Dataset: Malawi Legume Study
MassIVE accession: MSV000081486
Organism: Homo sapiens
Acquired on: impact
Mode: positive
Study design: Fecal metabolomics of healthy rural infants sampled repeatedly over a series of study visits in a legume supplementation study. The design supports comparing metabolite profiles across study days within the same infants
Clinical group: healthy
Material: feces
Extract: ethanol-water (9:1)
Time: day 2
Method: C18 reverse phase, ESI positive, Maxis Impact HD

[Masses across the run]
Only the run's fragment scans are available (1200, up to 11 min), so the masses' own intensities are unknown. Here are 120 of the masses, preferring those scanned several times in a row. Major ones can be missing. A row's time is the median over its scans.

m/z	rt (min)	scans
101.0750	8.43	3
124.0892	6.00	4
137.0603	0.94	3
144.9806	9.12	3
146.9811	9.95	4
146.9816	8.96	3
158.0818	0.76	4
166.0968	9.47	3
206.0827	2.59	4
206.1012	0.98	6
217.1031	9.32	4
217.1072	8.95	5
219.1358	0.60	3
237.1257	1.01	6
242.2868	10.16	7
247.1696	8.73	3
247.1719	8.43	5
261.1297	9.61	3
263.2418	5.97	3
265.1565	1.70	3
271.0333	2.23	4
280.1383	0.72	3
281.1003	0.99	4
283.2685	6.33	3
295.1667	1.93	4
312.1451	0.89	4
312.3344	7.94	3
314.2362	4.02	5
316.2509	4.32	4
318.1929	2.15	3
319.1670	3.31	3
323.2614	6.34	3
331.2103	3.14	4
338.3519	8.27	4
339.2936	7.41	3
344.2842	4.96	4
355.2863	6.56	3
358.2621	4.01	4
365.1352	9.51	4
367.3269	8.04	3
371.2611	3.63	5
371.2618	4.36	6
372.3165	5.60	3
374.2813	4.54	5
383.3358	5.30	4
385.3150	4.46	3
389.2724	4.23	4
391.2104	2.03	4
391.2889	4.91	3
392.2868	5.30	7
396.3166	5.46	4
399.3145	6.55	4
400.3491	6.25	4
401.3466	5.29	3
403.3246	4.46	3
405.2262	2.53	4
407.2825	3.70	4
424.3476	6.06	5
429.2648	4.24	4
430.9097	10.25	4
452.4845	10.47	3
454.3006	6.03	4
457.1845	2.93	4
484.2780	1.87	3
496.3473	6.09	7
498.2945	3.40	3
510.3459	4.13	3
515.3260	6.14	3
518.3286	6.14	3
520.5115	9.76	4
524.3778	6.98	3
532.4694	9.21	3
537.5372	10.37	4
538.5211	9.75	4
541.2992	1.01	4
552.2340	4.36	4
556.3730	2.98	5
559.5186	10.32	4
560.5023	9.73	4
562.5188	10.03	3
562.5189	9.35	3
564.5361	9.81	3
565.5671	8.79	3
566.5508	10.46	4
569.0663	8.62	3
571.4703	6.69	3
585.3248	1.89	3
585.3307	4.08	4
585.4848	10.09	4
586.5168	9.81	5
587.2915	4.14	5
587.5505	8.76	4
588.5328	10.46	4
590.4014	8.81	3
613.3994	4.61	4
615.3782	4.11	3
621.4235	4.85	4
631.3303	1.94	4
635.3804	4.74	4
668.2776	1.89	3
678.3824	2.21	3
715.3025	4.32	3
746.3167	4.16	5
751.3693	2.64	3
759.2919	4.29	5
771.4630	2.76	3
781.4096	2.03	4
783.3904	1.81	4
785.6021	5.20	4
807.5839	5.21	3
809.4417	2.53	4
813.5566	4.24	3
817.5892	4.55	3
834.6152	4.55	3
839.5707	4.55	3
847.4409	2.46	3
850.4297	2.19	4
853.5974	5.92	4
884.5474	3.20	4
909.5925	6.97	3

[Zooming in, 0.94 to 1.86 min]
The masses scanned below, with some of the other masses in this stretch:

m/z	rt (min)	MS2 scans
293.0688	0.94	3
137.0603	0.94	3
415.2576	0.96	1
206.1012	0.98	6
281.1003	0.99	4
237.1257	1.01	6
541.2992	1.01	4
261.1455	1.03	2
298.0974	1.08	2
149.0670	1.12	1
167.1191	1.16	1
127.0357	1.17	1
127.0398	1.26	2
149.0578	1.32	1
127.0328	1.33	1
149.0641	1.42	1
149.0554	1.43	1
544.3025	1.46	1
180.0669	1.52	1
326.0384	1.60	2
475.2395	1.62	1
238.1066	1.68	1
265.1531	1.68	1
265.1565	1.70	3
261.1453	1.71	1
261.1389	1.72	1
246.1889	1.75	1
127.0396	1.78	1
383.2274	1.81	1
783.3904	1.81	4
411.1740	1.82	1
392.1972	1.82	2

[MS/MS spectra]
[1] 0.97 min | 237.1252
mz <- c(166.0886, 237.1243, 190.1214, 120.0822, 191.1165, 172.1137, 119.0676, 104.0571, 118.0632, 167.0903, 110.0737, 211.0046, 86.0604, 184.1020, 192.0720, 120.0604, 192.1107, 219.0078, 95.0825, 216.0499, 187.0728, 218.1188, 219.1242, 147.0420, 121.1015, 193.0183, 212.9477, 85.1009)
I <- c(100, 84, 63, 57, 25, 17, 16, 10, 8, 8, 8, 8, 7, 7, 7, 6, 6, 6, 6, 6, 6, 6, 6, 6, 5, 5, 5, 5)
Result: Ion formula probably C12H17N2O3+.

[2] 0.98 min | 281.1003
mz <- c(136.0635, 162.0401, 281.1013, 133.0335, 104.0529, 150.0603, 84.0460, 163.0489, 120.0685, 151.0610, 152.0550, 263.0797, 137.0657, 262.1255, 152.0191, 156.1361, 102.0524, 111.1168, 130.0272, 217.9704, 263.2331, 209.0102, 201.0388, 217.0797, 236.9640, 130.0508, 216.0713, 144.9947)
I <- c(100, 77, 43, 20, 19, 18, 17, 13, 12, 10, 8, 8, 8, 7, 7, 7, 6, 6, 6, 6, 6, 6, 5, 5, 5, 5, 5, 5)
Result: C10H13N6O4+; most likely C10H12N6O4 as [M+H]+. No structure assigned. Confidence 0.78.
Annotated peaks:
- 281.1013 precursor
- 216.0713 C6H10N5O4+
- 162.0401 C6H4N5O+
- 151.0610 C6H7N4O+
- 130.0508 C5H8NO3+

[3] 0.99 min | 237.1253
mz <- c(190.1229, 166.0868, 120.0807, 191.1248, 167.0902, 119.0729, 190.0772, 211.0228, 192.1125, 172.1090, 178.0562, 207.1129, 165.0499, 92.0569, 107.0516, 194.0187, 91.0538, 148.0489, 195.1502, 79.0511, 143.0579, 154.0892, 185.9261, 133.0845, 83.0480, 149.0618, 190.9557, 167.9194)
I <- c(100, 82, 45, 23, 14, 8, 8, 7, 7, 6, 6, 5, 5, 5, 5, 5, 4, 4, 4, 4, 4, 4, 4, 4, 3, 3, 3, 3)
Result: C12H17N2O3+; most likely C12H16N2O3 as [M+H]+. No structure assigned.

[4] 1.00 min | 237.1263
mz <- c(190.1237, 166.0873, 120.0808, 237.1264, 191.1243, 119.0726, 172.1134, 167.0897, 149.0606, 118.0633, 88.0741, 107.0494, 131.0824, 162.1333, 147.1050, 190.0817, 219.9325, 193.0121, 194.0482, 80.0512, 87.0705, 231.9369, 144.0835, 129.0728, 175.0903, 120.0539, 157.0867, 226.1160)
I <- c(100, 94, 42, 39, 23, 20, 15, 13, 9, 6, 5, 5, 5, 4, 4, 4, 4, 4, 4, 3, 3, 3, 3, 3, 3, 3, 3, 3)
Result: Fragments with one fitting formula: 172.1134 C12H14N+.

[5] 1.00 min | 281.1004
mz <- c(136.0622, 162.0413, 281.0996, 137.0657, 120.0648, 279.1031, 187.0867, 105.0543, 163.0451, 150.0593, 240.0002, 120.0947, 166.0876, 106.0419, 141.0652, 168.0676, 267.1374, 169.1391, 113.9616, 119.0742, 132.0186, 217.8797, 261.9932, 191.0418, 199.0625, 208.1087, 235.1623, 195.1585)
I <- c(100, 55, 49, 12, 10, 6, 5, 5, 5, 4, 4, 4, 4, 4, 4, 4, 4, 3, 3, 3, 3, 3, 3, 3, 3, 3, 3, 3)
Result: Tentatively 3-hydroxy-2-(7H-purin-6-ylcarbamoylamino)butanoic acid, CC(O)C(NC(=O)Nc1ncnc2nc[nH]c12)C(=O)O (C10H12N6O4, [M+H]+). Confidence 0.60.
Candidates for C10H12N6O4 [M+H]+, with the chance of each:
- 0.60 3-hydroxy-2-(7H-purin-6-ylcarbamoylamino)butanoic acid, CC(O)C(NC(=O)Nc1ncnc2nc[nH]c12)C(=O)O
- 0.40 none of these
Annotated peaks:
- 281.0996 precursor
- 162.0413 C6H4N5O+
- 136.0622 C5H6N5+
- 120.0648 C4H10NO3+
- 105.0543 C4H9O3+

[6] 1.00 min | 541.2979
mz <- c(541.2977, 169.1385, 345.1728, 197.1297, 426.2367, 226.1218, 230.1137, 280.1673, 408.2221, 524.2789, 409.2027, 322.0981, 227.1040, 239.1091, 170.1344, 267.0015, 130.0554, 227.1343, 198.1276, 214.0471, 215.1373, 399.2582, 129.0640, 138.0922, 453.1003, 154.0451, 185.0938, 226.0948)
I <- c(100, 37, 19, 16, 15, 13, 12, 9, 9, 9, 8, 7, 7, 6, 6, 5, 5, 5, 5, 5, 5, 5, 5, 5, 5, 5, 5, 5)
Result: Fragments with one fitting formula: 138.0922 C8H12NO+.

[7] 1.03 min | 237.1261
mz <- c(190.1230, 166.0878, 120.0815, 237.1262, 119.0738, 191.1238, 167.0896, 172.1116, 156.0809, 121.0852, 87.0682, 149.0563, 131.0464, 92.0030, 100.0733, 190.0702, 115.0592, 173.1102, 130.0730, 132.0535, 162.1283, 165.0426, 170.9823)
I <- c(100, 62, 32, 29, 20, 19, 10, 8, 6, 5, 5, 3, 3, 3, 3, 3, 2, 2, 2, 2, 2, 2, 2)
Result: C12H17N2O3+; most likely C12H16N2O3 as [M+H]+. No structure assigned.

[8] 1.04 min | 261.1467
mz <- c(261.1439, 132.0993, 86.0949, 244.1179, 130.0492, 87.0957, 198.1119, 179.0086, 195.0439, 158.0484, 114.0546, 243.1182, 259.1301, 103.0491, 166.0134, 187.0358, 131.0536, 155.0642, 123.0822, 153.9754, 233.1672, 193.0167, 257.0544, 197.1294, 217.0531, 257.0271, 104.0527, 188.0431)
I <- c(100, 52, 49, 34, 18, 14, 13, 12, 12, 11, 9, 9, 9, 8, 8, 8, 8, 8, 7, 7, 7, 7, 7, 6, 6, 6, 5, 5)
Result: Ion formula probably C11H21N2O5+.

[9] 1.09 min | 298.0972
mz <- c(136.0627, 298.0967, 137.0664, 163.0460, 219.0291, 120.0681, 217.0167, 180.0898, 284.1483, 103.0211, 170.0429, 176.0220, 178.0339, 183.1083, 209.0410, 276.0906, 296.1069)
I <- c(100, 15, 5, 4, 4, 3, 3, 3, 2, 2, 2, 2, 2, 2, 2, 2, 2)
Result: Likely 5'-methylthioadenosine, CSCC1OC(n2cnc3c(N)ncnc32)C(O)C1O (C11H15N5O3S, [M+H]+). Confidence 0.81.
Candidates for C11H15N5O3S [M+H]+, with the chance of each:
- 0.81 5'-methylthioadenosine, CSCC1OC(n2cnc3c(N)ncnc32)C(O)C1O
- 0.05 CSC1C(O)C(CO)OC1n1cnc2c(N)ncnc21
- 0.14 none of these
Annotated peaks:
- 298.0967 precursor
- 136.0627 C5H6N5+ protonated adenine

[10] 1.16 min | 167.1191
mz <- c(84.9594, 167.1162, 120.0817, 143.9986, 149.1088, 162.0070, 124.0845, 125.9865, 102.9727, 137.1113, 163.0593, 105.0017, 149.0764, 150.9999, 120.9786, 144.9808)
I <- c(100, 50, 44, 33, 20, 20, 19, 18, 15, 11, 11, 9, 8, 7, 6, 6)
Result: Mass differences fit H2O to 149.1088. Fragments with one fitting formula: 120.0817 C8H10N+. Commonly read as 120.0817 (phenylalanine immonium), though other structures fit.

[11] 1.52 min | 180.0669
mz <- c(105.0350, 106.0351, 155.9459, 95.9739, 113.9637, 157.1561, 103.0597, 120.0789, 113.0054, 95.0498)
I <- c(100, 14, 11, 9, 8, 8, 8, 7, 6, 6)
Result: Ion formula probably C9H10NO3+. A better scan would help confirm this. Much of the strong signal is not assigned to this ion.

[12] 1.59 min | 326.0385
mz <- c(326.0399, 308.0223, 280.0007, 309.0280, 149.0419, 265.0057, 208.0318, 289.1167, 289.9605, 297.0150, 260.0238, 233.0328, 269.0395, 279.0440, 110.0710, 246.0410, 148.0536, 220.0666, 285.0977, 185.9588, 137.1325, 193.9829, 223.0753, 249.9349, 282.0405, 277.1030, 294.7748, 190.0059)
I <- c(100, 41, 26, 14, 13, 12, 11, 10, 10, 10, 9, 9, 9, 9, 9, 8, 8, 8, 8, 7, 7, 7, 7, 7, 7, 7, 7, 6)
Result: Ion formula probably C11H12N5O3S2+. A better scan would help confirm this.

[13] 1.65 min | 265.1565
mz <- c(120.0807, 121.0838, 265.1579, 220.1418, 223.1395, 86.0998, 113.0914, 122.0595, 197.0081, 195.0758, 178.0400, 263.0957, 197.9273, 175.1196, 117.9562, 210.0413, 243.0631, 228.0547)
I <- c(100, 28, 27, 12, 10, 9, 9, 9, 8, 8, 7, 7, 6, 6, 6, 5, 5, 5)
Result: Ion formula probably C14H21N2O3+. Confidence 0.66.
Candidates for C14H20N2O3 [M+H]+, with the chance of each:
- 0.19 Phenylalanylvaline, CC(C)C(NC(=O)C(N)Cc1ccccc1)C(=O)O
- 0.81 none of these
Annotated peaks:
- 265.1579 precursor
- 195.0758 C9H11N2O3+
- 122.0595 C7H8NO+
- 120.0807 C8H10N+

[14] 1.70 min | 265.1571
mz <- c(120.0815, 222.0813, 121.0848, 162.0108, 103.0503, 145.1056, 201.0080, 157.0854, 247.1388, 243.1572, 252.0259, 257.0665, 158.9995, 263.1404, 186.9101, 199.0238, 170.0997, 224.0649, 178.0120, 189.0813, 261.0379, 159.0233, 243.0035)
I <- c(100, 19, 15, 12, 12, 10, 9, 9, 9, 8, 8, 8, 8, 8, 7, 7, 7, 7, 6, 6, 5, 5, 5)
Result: [M+H]+ of C14H20N2O3; a weak lead is Phenylalanylvaline, CC(C)C(NC(=O)C(N)Cc1ccccc1)C(=O)O or something close to it. Confidence 0.66. Class: Carboxylic acids and derivatives. A better scan would help confirm this.
Annotated peaks:
- 157.0854 C8H13O3+
- 120.0815 C8H10N+
- 103.0503 C3H7N2O2+

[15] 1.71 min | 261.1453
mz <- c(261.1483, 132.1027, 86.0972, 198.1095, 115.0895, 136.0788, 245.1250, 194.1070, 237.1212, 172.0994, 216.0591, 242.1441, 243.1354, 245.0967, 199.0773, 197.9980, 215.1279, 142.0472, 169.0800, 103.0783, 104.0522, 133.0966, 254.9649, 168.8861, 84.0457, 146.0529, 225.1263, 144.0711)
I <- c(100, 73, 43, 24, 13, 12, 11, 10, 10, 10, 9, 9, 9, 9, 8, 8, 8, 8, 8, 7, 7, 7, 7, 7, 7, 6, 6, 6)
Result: Mass differences fit H2O to 243.1354, C5H7NO3 to 132.1027. Fragments with one fitting formula: 133.0966 C5H13N2O2+, 132.1027 C6H14NO2+, 86.0972 C5H12N+, 84.0457 C4H6NO+. Commonly read as 86.0972 (leucine or isoleucine immonium), though other structures fit.

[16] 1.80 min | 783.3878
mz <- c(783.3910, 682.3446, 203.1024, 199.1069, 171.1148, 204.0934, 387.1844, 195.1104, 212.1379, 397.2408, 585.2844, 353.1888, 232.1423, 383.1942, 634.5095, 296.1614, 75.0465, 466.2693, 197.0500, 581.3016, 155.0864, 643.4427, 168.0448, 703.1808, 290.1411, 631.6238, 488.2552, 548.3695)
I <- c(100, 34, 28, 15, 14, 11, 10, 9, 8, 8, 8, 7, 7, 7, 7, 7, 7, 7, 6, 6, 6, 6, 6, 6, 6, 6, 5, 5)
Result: Fragments with one fitting formula: 155.0864 C12H11+.

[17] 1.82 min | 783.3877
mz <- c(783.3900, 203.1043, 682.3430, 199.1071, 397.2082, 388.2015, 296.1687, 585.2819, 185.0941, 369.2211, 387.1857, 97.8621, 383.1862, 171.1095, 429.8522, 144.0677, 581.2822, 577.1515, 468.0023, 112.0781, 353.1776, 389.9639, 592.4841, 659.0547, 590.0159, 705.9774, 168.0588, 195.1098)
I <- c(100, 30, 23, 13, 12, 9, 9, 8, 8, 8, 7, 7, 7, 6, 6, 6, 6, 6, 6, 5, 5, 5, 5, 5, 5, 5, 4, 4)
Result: Ion formula probably C34H55N8O13+. Confidence 0.59.
Candidates for C34H54N8O13 [M+H]+, with the chance of each:
- 0.40 CC(O)C(N)C(=O)N1CCCC1C(=O)N1CCCC1C(=O)NC(C(=O)N1CCCC1C(=O)NC(CO)C(=O)N1CCCC1C(=O)NC(CO)C(=O)O)C(C)O
- 0.60 none of these
Annotated peaks:
- 783.3900 precursor
- 682.3430 C30H48N7O11+
- 199.1071 C9H15N2O3+

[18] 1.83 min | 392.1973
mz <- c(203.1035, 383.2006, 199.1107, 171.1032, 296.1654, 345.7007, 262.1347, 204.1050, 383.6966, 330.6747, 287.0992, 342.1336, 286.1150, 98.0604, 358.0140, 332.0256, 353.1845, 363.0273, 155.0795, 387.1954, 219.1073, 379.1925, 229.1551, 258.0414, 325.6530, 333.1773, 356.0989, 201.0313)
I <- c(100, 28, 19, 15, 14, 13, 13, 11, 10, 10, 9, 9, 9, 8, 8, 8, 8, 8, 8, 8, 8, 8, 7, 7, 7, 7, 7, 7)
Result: Ion formula probably C23H26N3O3+.

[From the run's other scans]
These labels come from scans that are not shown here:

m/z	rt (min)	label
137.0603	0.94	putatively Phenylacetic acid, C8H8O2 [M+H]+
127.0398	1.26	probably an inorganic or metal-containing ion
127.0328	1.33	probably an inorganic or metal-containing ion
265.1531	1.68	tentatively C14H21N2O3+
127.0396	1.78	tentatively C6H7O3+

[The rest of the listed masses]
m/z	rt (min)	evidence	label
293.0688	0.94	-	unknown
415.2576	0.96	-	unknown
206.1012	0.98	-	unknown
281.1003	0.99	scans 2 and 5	tentatively 3-hydroxy-2-(7H-purin-6-ylcarbamoylamino)butanoic acid, C10H12N6O4 [M+H]+
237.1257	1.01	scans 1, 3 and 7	probably C12H16N2O3 [M+H]+
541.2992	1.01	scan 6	unknown
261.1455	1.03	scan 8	tentatively C11H21N2O5+
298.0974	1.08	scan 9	likely 5'-methylthioadenosine, C11H15N5O3S [M+H]+
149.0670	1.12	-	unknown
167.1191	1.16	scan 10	unknown
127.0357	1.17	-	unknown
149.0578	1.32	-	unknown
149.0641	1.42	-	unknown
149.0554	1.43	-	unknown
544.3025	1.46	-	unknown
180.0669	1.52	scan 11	tentatively C9H10NO3+ (the spectrum may be mixed)
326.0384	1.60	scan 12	tentatively C11H12N5O3S2+
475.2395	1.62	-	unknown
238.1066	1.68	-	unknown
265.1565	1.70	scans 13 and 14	tentatively Phenylalanylvaline or an isomer, C14H20N2O3 [M+H]+
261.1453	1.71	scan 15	unknown
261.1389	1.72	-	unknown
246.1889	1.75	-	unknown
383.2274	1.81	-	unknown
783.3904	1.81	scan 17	tentatively C34H55N8O13+
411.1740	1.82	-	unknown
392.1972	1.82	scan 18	tentatively C23H26N3O3+